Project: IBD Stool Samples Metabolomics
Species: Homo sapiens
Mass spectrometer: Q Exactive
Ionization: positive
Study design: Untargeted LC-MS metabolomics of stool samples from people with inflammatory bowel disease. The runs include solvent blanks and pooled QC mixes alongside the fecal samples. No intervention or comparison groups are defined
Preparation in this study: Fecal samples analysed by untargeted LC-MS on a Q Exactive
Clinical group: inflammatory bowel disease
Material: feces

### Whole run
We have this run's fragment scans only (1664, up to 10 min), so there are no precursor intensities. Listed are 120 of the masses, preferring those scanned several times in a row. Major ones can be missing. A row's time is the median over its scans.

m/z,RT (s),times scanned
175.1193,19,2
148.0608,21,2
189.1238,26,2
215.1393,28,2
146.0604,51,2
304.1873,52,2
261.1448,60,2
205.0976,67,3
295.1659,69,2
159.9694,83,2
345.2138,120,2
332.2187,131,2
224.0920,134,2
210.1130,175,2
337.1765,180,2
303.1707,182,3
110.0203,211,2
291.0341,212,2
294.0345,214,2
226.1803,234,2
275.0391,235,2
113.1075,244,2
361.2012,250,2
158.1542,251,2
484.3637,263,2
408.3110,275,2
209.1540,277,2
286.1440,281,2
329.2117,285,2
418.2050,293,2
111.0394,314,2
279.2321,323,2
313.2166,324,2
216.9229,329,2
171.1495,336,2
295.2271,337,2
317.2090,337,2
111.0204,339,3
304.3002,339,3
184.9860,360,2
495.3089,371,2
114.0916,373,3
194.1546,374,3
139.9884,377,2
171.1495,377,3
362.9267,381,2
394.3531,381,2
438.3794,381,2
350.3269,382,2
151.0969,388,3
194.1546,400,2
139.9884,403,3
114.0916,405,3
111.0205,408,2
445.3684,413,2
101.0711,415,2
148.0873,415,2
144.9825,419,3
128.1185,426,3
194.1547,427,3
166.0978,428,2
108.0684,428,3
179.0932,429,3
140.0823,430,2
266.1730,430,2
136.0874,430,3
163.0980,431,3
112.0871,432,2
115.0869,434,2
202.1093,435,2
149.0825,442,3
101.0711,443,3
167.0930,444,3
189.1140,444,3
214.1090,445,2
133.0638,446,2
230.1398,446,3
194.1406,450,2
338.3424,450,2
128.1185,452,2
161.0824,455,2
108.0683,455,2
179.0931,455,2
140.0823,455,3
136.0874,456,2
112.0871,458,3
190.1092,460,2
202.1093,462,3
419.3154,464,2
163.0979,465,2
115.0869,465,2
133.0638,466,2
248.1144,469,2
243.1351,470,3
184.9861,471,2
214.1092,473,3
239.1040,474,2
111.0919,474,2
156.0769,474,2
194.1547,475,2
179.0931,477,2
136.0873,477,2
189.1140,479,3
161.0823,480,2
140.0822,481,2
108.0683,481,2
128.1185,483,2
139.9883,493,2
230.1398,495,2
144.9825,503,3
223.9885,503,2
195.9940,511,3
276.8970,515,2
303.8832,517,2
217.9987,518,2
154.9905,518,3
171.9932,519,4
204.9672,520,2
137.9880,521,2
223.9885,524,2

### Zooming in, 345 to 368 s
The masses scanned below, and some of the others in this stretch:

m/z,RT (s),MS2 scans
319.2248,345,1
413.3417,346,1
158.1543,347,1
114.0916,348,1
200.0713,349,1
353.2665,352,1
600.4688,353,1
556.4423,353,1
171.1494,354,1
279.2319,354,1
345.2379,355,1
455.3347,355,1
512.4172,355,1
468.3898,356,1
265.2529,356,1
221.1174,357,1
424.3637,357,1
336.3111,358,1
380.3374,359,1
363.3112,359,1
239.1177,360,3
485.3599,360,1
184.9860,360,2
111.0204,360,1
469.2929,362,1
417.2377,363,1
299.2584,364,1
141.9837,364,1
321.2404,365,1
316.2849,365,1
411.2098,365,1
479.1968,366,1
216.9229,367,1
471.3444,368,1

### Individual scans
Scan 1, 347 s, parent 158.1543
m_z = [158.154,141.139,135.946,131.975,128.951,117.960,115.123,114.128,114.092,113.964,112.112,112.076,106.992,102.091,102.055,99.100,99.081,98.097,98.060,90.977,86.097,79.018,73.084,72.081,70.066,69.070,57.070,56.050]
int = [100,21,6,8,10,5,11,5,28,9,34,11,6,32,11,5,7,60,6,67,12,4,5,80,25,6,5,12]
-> C9H20NO+; most likely C9H19NO as [M+H]+. No structure assigned.
Annotated peaks: 56.050 C3H6N+; 57.070 C4H9+; 69.070 C5H9+; 70.066 C4H8N+; 72.081 C4H10N+; 86.097 C5H12N+; 98.097 C6H12N+; 99.081 C6H11O+; 102.091 C5H12NO+; 112.112 C7H14N+; 114.092 C6H12NO+; 114.128 C7H16N+; 158.154 C9H20NO+ precursor

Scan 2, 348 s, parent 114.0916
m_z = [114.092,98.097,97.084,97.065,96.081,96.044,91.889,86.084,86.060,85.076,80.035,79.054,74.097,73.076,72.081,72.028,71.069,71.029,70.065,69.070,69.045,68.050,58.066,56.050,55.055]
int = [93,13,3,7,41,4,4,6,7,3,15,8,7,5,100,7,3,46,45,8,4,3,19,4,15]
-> C6H12NO+; most likely C6H11NO as [M+H]+. No structure assigned.
Ranked candidates for C6H11NO [M+H]+: 3-iminohexan-2-one, CCCC(=N)C(C)=O: 4%; 2-Acetylpyrrolidine, CC(=O)C1CCCN1: 4%; 5-iminohexan-2-one, CC(=N)CCC(C)=O: 3%; none of these: 89%
Annotated peaks: 55.055 C4H7+; 56.050 C3H6N+; 58.066 C3H8N+; 69.070 C5H9+; 70.065 C4H8N+; 72.081 C4H10N+; 79.054 C6H7+; 86.060 C4H8NO+; 96.081 C6H10N+; 97.065 C6H9O+; 114.092 C6H12NO+ precursor

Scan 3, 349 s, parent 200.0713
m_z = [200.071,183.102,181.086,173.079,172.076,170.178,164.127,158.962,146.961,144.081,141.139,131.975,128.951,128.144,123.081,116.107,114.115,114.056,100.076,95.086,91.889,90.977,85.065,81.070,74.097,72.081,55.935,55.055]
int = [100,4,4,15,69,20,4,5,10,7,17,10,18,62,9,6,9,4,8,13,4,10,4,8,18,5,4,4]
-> Best ion formula, uncertain: C12H10NO2+. The call may need more than this one scan. Much of the strong signal is not assigned to this ion.

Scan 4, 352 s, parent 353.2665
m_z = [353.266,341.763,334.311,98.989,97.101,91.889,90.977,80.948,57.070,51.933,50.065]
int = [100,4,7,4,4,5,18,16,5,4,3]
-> The ion is C19H38NaO4+. Another ion of the same compound would help confirm this.

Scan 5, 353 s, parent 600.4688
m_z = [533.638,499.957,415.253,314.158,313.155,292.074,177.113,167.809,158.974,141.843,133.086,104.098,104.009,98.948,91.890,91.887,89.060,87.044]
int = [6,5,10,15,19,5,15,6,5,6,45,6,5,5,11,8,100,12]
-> [M+NH4]+ of C30H62O10; probably Polidocanol, CCCCCCCCCCCCOCCOCCOCCOCCOCCOCCOCCOCCOCCO or a near isomer.
Annotated peaks: 87.044 C4H7O2+; 89.060 C4H9O2+; 133.086 C6H13O3+; 177.113 C8H17O4+; 415.253 C18H39O10+

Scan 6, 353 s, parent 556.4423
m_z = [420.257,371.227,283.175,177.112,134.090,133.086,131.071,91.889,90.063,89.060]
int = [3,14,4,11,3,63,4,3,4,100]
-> [M+NH4]+ of C28H58O9; probably Octaethylene glycol monododecyl ether, CCCCCCCCCCCCOCCOCCOCCOCCOCCOCCOCCOCCO or a near isomer.
Annotated peaks: 89.060 C4H9O2+; 133.086 C6H13O3+; 177.112 C8H17O4+; 371.227 C16H35O9+

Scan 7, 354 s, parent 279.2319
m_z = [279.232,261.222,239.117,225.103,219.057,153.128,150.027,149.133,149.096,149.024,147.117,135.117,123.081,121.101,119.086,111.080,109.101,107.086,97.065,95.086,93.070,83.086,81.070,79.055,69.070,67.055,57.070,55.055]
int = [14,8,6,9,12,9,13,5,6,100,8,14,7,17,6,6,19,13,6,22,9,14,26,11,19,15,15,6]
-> The ion is C18H31O2+. This scan alone may not settle the call.
Annotated peaks: 55.055 C4H7+; 57.070 C4H9+; 67.055 C5H7+; 69.070 C5H9+; 79.055 C6H7+; 81.070 C6H9+; 83.086 C6H11+; 93.070 C7H9+; 95.086 C7H11+; 97.065 C6H9O+; 107.086 C8H11+; 109.101 C8H13+; 111.080 C7H11O+; 119.086 C9H11+; 121.101 C9H13+; 123.081 C8H11O+; 135.117 C10H15+; 147.117 C11H15+; 149.096 C10H13O+; 149.133 C11H17+; 153.128 C10H17O+; 261.222 C18H29O+; 279.232 C18H31O2+ precursor

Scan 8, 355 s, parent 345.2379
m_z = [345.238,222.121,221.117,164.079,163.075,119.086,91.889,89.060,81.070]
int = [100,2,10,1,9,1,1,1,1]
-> Small ions: 119.086 C9H11+, 89.060 C4H9O2+, 81.070 C6H9+.

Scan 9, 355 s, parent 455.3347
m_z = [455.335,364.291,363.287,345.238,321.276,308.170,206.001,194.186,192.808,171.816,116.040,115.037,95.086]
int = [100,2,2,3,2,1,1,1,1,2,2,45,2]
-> C24H48NaO6+; most likely C24H48O6 as [M+Na]+. No structure assigned. Likely class: Fatty Acyls. This scan alone may not settle the call.
Annotated peaks: 115.037 C3H8NaO3+; 363.287 C21H40NaO3+; 455.335 C24H48NaO6+ precursor

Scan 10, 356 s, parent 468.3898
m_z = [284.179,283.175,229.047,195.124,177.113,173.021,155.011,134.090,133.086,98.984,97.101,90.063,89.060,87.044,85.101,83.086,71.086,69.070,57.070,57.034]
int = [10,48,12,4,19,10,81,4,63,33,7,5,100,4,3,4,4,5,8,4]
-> C24H54NO7+; most likely C24H50O7 as [M+NH4]+. No structure assigned. Likely class: Organooxygen compounds.
Ranked candidates for C24H50O7 [M+NH4]+: Hexaethylene glycol monododecyl ether, CCCCCCCCCCCCOCCOCCOCCOCCOCCOCCO: 16%; CCCCCCCC(CCCC)OCCOCCOCCOCCOCCOCCO: 6%; CCCCCCCCCCC(C)OCCOCCOCCOCCOCCOCCO (in silico): 5%; none of these: 73%
Annotated peaks: 57.070 C4H9+; 69.070 C5H9+; 71.086 C5H11+; 83.086 C6H11+; 97.101 C7H13+; 283.175 C12H27O7+

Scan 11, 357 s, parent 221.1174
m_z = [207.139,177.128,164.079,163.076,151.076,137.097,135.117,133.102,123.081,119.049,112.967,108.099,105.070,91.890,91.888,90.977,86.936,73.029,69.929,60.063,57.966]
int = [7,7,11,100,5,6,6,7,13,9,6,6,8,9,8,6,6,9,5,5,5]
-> The ion is C13H17O3+.
Annotated peaks: 73.029 C3H5O2+; 105.070 C8H9+; 119.049 C8H7O+; 123.081 C8H11O+; 133.102 C10H13+; 135.117 C10H15+; 137.097 C9H13O+; 151.076 C9H11O2+; 163.076 C10H11O2+; 177.128 C12H17O+

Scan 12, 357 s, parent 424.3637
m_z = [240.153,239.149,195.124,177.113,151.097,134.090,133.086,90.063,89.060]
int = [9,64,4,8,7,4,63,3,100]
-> [M+NH4]+ of C22H46O6; probably Laureth-5, CCCCCCCCCCCCOCCOCCOCCOCCOCCO or a near isomer.
Ranked candidates for C22H46O6 [M+NH4]+: Laureth-5, CCCCCCCCCCCCOCCOCCOCCOCCOCCO: 49%; CCCCCCCCCCC(C)OCCOCCOCCOCCOCCO: 17%; CCCCCCCCCC(CC)OCCOCCOCCOCCOCCO: 9%; CCCCCCCC(CCCC)OCCOCCOCCOCCOCCO: 4%; none of these: 21%
Annotated peaks: 151.097 C6H15O4+; 239.149 C10H23O6+

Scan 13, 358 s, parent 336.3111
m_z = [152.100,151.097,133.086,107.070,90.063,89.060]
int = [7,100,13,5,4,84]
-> [M+NH4]+ of C18H38O4; probably Triethylene Glycol Monododecyl Ether, CCCCCCCCCCCCOCCOCCOCCO or a near isomer.
Annotated peaks: 107.070 C4H11O3+; 151.097 C6H15O4+

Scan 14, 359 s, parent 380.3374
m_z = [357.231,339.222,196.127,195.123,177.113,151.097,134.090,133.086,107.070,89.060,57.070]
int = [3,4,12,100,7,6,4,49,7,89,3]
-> [M+NH4]+ of C20H42O5; a weak lead is 3,6,9,12-Tetraoxatetracosan-1-ol, CCCCCCCCCCCCOCCOCCOCCOCCO or something close to it.
Annotated peaks: 107.070 C4H11O3+; 151.097 C6H15O4+; 195.123 C8H19O5+

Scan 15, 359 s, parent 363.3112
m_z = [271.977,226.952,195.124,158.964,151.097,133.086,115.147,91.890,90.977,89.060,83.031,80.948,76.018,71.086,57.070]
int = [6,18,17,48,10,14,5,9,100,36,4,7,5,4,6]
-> Comes out with scan 14, and together they fit one molecule, C20H42O5, as [M+NH4]+ there and [M+H]+ here. So this ion is probably C20H43O5+.

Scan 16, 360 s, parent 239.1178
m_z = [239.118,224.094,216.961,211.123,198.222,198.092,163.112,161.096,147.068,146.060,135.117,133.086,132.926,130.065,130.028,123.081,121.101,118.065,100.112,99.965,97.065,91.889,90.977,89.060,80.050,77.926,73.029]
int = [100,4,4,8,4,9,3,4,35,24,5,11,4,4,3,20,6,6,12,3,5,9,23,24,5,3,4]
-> Best ion formula, uncertain: C15H15N2O+. The call may need more than this one scan.
Annotated peaks: 80.050 C5H6N+; 97.065 C6H9O+; 118.065 C8H8N+; 123.081 C8H11O+; 130.065 C9H8N+; 146.060 C9H8NO+; 147.068 C9H9NO+•; 161.096 C11H13O+; 198.092 C13H12NO+; 211.123 C14H15N2+; 224.094 C14H12N2O+•; 239.118 C15H15N2O+ precursor

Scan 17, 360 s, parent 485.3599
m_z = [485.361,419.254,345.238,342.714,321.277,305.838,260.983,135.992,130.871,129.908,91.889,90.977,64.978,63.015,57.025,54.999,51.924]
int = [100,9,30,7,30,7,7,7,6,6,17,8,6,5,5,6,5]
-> Best ion formula, uncertain: C29H50NaO4+. Another ion of the same compound would help confirm this.

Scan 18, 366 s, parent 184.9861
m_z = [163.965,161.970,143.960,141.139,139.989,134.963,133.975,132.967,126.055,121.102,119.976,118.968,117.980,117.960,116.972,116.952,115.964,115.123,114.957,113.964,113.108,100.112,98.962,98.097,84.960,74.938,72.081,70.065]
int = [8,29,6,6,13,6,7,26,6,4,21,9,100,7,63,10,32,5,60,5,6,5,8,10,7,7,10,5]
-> Likely inorganic or metal-containing ion. This scan alone may not settle the call.

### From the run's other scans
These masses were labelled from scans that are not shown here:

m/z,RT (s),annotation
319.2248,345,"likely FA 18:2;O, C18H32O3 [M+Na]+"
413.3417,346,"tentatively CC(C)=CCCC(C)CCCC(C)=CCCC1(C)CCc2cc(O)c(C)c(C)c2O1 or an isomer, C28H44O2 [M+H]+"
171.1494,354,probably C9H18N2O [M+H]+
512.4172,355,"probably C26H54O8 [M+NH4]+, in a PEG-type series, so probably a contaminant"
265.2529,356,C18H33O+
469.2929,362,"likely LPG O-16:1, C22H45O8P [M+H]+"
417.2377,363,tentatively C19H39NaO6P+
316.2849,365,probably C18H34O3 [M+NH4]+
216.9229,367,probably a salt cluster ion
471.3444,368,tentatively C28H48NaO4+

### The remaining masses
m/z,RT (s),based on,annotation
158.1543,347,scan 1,probably C9H19NO [M+H]+
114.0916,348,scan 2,probably C6H11NO [M+H]+
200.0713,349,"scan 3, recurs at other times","tentatively C12H10NO2+ (the spectrum may be mixed) (perhaps background, or a peak's tail)"
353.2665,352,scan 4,probably C19H38NaO4+
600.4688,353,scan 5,"likely Polidocanol or an isomer, C30H62O10 [M+NH4]+, usually a lab contaminant"
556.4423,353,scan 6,"likely Octaethylene glycol monododecyl ether or an isomer, C28H58O9 [M+NH4]+, usually a lab contaminant"
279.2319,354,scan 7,probably C18H31O2+
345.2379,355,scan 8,unassigned
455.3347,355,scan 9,probably C24H48O6 [M+Na]+
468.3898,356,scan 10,"probably C24H50O7 [M+NH4]+, in a PEG-type series, so probably a contaminant"
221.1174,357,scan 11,C13H17O3+
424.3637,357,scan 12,"likely Laureth-5 or an isomer, C22H46O6 [M+NH4]+, usually a lab contaminant"
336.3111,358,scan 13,"likely Triethylene Glycol Monododecyl Ether or an isomer, C18H38O4 [M+NH4]+, usually a lab contaminant"
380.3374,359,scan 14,"tentatively 3,6,9,12-Tetraoxatetracosan-1-ol or an isomer, C20H42O5 [M+NH4]+, usually a lab contaminant"
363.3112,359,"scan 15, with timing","probably [M+H]+ of the molecule that gives 380.3374 (tentatively 3,6,9,12-Tetraoxatetracosan-1-ol or an isomer), usually a lab contaminant"
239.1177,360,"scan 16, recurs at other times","tentatively C15H15N2O+ (perhaps background, or a peak's tail)"
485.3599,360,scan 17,tentatively C29H50NaO4+
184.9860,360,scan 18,probably an inorganic or metal-containing ion
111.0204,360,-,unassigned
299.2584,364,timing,probably [M+H]+ of the molecule that gives 316.2849 (C18H34O3)
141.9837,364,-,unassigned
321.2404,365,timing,probably [M+Na]+ of the molecule that gives 316.2849 (C18H34O3)
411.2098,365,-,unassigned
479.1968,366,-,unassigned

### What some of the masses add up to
- At 359 s, 2 masses probably come from one molecule, tentatively 3,6,9,12-Tetraoxatetracosan-1-ol or an isomer (C20H42O5), usually a lab contaminant: 380.3374 [M+NH4]+ and 363.3112 [M+H]+.
- At 365 s, 3 masses probably come from one molecule, C18H34O3: 316.2849 [M+NH4]+, 299.2584 [M+H]+ and 321.2404 [M+Na]+.